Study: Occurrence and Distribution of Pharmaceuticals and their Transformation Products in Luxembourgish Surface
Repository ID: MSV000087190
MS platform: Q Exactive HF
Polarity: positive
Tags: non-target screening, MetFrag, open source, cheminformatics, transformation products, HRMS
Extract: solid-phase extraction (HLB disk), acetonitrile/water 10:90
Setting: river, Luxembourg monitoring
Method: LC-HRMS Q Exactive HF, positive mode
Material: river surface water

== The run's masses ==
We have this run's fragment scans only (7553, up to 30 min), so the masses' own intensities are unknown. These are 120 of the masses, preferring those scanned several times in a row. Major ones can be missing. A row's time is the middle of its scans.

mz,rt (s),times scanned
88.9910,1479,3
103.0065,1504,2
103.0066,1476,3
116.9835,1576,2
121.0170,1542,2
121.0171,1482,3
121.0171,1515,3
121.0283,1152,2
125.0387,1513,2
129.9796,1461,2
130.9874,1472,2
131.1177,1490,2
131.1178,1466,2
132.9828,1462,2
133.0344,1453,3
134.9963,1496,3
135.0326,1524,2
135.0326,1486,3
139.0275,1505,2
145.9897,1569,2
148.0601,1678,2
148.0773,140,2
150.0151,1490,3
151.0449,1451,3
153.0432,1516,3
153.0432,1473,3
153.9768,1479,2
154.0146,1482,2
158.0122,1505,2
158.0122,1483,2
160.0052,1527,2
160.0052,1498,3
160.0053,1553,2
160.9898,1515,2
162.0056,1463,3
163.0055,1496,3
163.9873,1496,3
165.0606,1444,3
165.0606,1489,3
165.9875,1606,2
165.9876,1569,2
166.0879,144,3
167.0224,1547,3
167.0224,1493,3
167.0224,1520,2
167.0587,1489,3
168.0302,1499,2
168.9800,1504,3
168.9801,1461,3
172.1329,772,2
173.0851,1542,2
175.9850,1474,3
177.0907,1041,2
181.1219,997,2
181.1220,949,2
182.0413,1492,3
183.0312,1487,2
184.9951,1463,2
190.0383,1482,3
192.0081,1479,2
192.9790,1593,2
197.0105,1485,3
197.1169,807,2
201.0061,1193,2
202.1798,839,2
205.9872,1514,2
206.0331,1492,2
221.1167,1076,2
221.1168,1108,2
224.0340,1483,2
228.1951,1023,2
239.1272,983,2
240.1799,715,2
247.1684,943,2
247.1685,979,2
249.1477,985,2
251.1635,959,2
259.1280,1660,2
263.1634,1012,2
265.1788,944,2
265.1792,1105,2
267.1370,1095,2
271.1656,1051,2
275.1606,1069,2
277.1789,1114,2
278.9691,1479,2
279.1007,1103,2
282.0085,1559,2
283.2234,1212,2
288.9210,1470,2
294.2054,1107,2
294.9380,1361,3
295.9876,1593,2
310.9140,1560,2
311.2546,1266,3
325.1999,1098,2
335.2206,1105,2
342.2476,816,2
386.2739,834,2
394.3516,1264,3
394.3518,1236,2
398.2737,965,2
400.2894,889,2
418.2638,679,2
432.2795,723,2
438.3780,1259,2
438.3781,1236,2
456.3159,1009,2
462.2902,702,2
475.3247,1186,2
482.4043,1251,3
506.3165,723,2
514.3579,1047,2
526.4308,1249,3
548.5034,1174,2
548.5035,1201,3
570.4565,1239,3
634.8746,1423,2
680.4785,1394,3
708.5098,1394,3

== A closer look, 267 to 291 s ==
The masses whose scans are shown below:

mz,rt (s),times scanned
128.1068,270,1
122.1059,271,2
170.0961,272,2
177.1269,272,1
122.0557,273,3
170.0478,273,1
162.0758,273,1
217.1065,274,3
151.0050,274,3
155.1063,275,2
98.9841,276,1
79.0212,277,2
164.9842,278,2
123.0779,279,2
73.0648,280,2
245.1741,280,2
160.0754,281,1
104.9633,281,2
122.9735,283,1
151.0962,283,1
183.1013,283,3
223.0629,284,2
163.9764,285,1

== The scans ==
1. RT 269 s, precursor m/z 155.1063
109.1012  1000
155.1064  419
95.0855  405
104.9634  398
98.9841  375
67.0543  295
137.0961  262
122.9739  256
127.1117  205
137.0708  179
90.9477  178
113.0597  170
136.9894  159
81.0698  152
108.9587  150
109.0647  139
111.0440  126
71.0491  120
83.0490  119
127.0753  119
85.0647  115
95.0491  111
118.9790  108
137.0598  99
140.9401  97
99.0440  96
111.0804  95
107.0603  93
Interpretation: C9H15O2+; most likely C9H14O2 as [M+H]+. No structure assigned.
Peaks: 67.0543: C5H7+ (loss of C4H8O2) | 71.0491: C4H7O+ (loss of C5H8O) | 81.0698: C6H9+ (loss of C3H6O2) | 83.0490: C5H7O+ (loss of C4H8O) | 85.0647: C5H9O+ (loss of C4H6O) | 95.0491: C6H7O+ (loss of C3H8O) | 95.0855: C7H11+ (loss of C2H4O2) | 99.0440: C5H7O2+ (loss of C4H8) | 109.0647: C7H9O+ (loss of C2H6O) | 109.1012: C8H13+ (loss of CH2O2) | 111.0440: C6H7O2+ (loss of C3H8) | 111.0804: C7H11O+ (loss of C2H4O) | 113.0597: C6H9O2+ (loss of C3H6) | 127.0753: C7H11O2+ (loss of C2H4) | 127.1117: C8H15O+ (loss of CO) | 137.0961: C9H13O+ (loss of H2O) | 155.1064: C9H15O2+ precursor

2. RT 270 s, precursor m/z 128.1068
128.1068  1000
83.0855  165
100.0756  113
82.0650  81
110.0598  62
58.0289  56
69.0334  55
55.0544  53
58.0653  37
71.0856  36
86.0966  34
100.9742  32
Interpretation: C7H14NO+; most likely C7H13NO as [M+H]+. No structure assigned.
Peaks: 55.0544: C4H7+ (loss of C3H7NO) | 58.0289: C2H4NO+ (loss of C5H10) | 58.0653: C3H8N+ (loss of C4H6O) | 69.0334: C4H5O+ (loss of C3H9N) | 71.0856: C5H11+ (loss of C2H3NO) | 82.0650: C5H8N+ (loss of C2H6O) | 83.0855: C6H11+ (loss of CH3NO) | 86.0966: C5H12N+ (loss of C2H2O) | 100.0756: C5H10NO+ (loss of C2H4) | 128.1068: C7H14NO+ precursor

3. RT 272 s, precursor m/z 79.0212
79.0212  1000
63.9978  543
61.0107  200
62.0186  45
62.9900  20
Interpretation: C2H6OS, seen as [M+H]+; assigned to Dimethyl sulfoxide, C[S+](C)[O-].
Candidates for C2H6OS [M+H]+, with the chance of each: 0.90 Dimethyl sulfoxide, C[S+](C)[O-] | 0.10 not listed
Peaks: 61.0107: C2H5S+ (loss of H2O) | 79.0212: C2H7OS+ precursor

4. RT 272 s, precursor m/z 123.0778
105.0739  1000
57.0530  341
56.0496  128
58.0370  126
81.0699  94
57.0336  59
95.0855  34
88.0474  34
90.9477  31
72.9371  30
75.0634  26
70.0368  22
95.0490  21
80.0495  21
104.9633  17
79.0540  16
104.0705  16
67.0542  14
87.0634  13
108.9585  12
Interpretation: Low-mass fragments fit 81.0699 C6H9+, 57.0336 C3H5O+, 56.0496 C3H6N+.

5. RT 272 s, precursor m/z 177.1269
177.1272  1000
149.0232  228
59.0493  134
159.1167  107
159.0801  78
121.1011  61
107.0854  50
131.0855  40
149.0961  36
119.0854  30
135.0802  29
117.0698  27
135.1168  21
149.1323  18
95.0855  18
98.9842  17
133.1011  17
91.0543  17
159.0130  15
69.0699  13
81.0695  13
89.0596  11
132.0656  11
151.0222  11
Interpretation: Ion formula C12H17O+; adduct and structure open.
Peaks: 59.0493: C3H7O+ | 69.0699: C5H9+ | 81.0695: C6H9+ (loss of C6H8O) | 91.0543: C7H7+ (loss of C5H10O) | 95.0855: C7H11+ (loss of C5H6O) | 107.0854: C8H11+ (loss of C4H6O) | 117.0698: C9H9+ (loss of C3H8O) | 119.0854: C9H11+ (loss of C3H6O) | 121.1011: C9H13+ (loss of C3H4O) | 131.0855: C10H11+ (loss of C2H6O) | 133.1011: C10H13+ (loss of C2H4O) | 135.0802: C9H11O+ (loss of C3H6) | 135.1168: C10H15+ (loss of C2H2O) | 149.0961: C10H13O+ (loss of C2H4) | 149.1323: C11H17+ (loss of CO) | 159.1167: C12H15+ (loss of H2O) | 177.1272: C12H17O+ precursor

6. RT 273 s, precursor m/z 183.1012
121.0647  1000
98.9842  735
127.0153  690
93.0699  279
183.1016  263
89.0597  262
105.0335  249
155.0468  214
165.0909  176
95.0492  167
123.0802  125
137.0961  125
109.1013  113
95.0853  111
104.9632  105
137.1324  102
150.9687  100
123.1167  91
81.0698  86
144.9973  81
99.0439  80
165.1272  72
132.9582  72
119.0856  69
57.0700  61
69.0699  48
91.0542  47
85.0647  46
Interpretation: C10H15O3+; most likely C10H14O3 as [M+H]+. No structure assigned.
Candidates for C10H14O3 [M+H]+, with the chance of each: 0.23 2-(2-phenoxyethoxy)ethanol, OCCOCCOc1ccccc1 | 0.77 not listed
Peaks: 57.0700: C4H9+ | 69.0699: C5H9+ | 81.0698: C6H9+ | 85.0647: C5H9O+ (loss of C5H6O2) | 89.0597: C4H9O2+ (loss of C6H6O) | 91.0542: C7H7+ (loss of C3H8O3) | 93.0699: C7H9+ (loss of C3H6O3) | 95.0492: C6H7O+ (loss of C4H8O2) | 95.0853: C7H11+ (loss of C3H4O3) | 99.0439: C5H7O2+ (loss of C5H8O) | 105.0335: C7H5O+ | 109.1013: C8H13+ (loss of C2H2O3) | 119.0856: C9H11+ (loss of CH2O2 + H2O) | 121.0647: C8H9O+ (loss of C2H6O2) | 123.0802: C8H11O+ (loss of C2H4O2) | 137.0961: C9H13O+ (loss of CH2O2) | 165.0909: C10H13O2+ (loss of H2O) | 183.1016: C10H15O3+ precursor

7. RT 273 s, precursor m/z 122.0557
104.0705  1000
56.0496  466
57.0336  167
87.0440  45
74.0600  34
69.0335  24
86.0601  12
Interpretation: Low-mass fragments fit 56.0496 C3H6N+.

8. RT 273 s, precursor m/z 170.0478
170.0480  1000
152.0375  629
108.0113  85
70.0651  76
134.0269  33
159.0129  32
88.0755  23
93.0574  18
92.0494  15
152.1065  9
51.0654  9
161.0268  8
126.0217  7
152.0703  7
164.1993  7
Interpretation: [M+H]+ of C4H11NO4S; best candidate, uncertain: 2-(2-hydroxyethylamino)ethanesulfonic acid, O=S(=O)(O)CCNCCO. Class: Organic sulfonic acids and derivatives.
Candidates for C4H11NO4S [M+H]+, with the chance of each: 0.58 2-(2-hydroxyethylamino)ethanesulfonic acid, O=S(=O)(O)CCNCCO | 0.42 not listed
Peaks: 70.0651: C4H8N+ | 108.0113: C2H6NO2S+ (loss of C2H6O2) | 134.0269: C4H8NO2S+ (loss of 2 H2O) | 152.0375: C4H10NO3S+ (loss of H2O) | 170.0480: C4H12NO4S+ precursor

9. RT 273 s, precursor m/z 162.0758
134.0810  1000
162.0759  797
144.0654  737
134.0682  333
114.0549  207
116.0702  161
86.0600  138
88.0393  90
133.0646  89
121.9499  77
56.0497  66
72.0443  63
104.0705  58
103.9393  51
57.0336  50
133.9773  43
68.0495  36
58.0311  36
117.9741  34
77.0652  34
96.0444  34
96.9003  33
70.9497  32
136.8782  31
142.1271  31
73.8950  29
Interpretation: C6H12NO4+; most likely C6H11NO4 as [M+H]+. No structure assigned.
Peaks: 56.0497: C3H6N+ | 57.0336: C3H5O+ | 72.0443: C3H6NO+ (loss of C3H6O3) | 86.0600: C4H8NO+ (loss of C2H4O3) | 88.0393: C3H6NO2+ (loss of C3H6O2) | 104.0705: C4H10NO2+ (loss of C2H2O2) | 114.0549: C5H8NO2+ (loss of CH4O2) | 116.0702: C5H10NO2+ (loss of CH2O2) | 134.0810: C5H12NO3+ (loss of CO) | 144.0654: C6H10NO3+ (loss of H2O) | 162.0759: C6H12NO4+ precursor

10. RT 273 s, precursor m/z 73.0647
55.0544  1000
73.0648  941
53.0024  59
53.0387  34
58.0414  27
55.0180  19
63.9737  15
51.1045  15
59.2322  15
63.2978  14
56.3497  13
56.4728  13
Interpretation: C4H9O+; most likely C4H8O as [M+H]+. No structure assigned. Class: Organooxygen compounds.
Candidates for C4H8O [M+H]+, with the chance of each: 0.47 Butanone, CCC(C)=O | 0.11 2-methylpropanal, CC(C)C=O | 0.42 not listed
Peaks: 55.0544: C4H7+ (loss of H2O) | 73.0648: C4H9O+ precursor

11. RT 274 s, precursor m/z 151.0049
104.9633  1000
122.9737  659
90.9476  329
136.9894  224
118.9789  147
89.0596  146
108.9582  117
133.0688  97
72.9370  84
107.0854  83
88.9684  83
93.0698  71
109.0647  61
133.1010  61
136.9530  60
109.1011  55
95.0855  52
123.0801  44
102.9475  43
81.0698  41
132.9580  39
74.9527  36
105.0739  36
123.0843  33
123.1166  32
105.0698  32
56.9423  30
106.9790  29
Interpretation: Reads as inorganic or metal-containing ion.

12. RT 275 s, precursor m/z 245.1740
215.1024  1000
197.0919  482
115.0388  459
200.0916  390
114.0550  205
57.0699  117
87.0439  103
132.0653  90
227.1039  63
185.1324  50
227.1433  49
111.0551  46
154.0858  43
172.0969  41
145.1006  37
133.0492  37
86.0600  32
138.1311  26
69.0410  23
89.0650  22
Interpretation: Ion formula probably C13H25O4+. A better scan would help confirm this. Some main peaks are unassigned, so the spectrum may be mixed.

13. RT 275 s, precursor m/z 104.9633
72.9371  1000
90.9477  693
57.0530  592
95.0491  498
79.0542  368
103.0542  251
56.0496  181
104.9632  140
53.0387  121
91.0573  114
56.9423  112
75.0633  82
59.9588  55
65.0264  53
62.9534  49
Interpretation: Reads as iron adduct ion (FeCH5O2+).

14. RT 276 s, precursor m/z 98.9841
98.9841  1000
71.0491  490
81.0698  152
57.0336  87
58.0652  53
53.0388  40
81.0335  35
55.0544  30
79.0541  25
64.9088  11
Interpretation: No confident match or formula.

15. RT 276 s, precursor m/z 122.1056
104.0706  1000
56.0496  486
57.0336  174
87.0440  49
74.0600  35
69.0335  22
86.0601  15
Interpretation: No confident match or formula.

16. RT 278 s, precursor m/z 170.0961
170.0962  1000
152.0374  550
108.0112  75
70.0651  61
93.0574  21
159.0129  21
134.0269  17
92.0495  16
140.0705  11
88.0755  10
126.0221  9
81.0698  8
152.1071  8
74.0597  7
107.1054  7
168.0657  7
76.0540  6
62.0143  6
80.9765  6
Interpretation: Reads as calcium adduct ion (CaC6H16N3+).

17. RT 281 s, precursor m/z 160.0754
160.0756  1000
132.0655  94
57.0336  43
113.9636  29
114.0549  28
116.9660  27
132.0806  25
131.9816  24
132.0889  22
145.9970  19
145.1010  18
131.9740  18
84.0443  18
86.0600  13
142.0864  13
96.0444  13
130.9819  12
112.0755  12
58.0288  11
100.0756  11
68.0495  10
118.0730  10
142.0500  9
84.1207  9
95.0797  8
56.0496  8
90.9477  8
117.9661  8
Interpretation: Ion formula probably C10H10NO+. This spectrum alone may not be enough to confirm it.

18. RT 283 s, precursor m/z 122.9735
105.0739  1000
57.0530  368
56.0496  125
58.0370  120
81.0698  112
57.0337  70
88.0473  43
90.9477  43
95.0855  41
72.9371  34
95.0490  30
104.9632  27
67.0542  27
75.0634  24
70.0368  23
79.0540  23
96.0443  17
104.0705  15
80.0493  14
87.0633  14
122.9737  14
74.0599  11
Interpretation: Unassigned.

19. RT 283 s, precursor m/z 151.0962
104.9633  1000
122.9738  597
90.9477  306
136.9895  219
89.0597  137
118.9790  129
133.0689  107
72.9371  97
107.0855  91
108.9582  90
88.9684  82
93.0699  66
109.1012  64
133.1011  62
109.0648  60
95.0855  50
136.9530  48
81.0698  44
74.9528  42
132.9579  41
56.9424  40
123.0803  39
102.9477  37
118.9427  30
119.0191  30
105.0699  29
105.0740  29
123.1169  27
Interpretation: C6H15O4+; most likely C6H14O4 as [M+H]+. No structure assigned. Some main peaks are unassigned, so the spectrum may be mixed.

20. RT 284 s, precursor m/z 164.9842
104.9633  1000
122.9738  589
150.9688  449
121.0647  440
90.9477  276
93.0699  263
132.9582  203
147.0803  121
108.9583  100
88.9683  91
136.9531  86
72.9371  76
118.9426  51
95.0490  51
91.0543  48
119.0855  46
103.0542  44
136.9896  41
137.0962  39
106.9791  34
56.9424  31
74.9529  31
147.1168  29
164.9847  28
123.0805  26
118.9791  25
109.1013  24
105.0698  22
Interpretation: Reads as iron adduct ion (FeC3H9O4+).

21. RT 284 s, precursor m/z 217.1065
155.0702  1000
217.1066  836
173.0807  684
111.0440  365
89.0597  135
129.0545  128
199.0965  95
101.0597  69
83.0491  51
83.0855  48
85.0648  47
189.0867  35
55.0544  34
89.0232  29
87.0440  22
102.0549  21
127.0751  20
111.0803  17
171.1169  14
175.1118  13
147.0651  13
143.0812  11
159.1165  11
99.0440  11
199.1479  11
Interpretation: Tentatively Lactone G (AA-DEG), O=C1CCCCC(=O)OCCOCCO1 or a related isomer (C10H16O5, [M+H]+).
Candidates, with the chance of each: 0.32 Lactone G (AA-DEG), O=C1CCCCC(=O)OCCOCCO1 as [M+H]+ | 0.07 bis(2-hydroxyethyl) hexanedioate, O=C(CCCCC(=O)OCCO)OCCO as [M+H-H2O]+ | 0.06 6-[2-(2-hydroxyethoxy)ethoxy]-6-oxohexanoic acid, O=C(O)CCCCC(=O)OCCOCCO as [M+H-H2O]+ | 0.55 not listed
Peaks: 83.0491: C5H7O+ | 83.0855: C6H11+ | 85.0648: C5H9O+ | 89.0597: C4H9O2+ | 101.0597: C5H9O2+ | 111.0440: C6H7O2+ | 129.0545: C6H9O3+ (loss of C4H8O2) | 155.0702: C8H11O3+ (loss of C2H6O2) | 173.0807: C8H13O4+ (loss of C2H4O) | 199.0965: C10H15O4+ (loss of H2O) | 217.1066: C10H17O5+ precursor

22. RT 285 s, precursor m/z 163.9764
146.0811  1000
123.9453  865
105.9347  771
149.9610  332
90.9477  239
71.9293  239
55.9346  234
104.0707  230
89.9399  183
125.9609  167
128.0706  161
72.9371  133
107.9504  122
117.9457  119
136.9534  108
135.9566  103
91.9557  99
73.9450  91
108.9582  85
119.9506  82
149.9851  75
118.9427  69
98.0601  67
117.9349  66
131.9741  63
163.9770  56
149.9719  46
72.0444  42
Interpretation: Reads as inorganic or metal-containing ion.

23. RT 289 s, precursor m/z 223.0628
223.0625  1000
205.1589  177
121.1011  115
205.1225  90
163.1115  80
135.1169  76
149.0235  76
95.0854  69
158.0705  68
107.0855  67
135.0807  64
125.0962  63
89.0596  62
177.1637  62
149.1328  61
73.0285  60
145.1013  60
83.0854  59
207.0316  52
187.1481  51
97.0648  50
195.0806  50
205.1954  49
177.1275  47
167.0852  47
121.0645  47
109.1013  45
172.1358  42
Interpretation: Low-mass fragments fit 107.0855 C8H11+, 95.0854 C7H11+, 89.0596 C4H9O2+, 83.0854 C6H11+, 73.0285 C3H5O2+.

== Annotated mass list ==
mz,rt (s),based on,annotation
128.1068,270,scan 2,probably C7H13NO [M+H]+
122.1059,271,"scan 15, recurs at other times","unknown (perhaps background, or a peak's tail)"
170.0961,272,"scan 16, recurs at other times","probably a calcium adduct ion (perhaps background, or a peak's tail)"
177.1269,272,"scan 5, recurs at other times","C12H17O+ (perhaps background, or a peak's tail)"
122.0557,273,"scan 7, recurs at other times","unknown (perhaps background, or a peak's tail)"
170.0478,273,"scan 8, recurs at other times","tentatively 2-(2-hydroxyethylamino)ethanesulfonic acid, C4H11NO4S [M+H]+ (perhaps background, or a peak's tail)"
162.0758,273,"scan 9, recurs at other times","probably C6H11NO4 [M+H]+ (perhaps background, or a peak's tail)"
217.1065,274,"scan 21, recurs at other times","tentatively Lactone G (AA-DEG) or an isomer, C10H16O5 [M+H]+, usually a lab contaminant (perhaps background, or a peak's tail)"
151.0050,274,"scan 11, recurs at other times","probably an inorganic or metal-containing ion (perhaps background, or a peak's tail)"
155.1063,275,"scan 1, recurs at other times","probably C9H14O2 [M+H]+ (perhaps background, or a peak's tail)"
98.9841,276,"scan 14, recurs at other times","unknown (perhaps background, or a peak's tail)"
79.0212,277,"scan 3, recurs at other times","Dimethyl sulfoxide, C2H6OS [M+H]+, usually a lab contaminant (perhaps background, or a peak's tail)"
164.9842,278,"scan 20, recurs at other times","probably an iron adduct ion (perhaps background, or a peak's tail)"
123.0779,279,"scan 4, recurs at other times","unknown (perhaps background, or a peak's tail)"
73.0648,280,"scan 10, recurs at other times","probably C4H8O [M+H]+ (perhaps background, or a peak's tail)"
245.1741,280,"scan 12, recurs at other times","tentatively C13H25O4+ (the spectrum may be mixed) (perhaps background, or a peak's tail)"
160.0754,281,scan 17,tentatively C10H10NO+
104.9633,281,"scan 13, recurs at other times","probably an iron adduct ion (perhaps background, or a peak's tail)"
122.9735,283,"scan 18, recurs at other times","unknown (perhaps background, or a peak's tail)"
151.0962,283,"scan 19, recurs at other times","probably C6H14O4 [M+H]+ (the spectrum may be mixed) (perhaps background, or a peak's tail)"
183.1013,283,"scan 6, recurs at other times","probably C10H14O3 [M+H]+ (perhaps background, or a peak's tail)"
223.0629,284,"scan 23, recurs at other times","unknown (perhaps background, or a peak's tail)"
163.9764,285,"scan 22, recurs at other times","probably an inorganic or metal-containing ion (perhaps background, or a peak's tail)"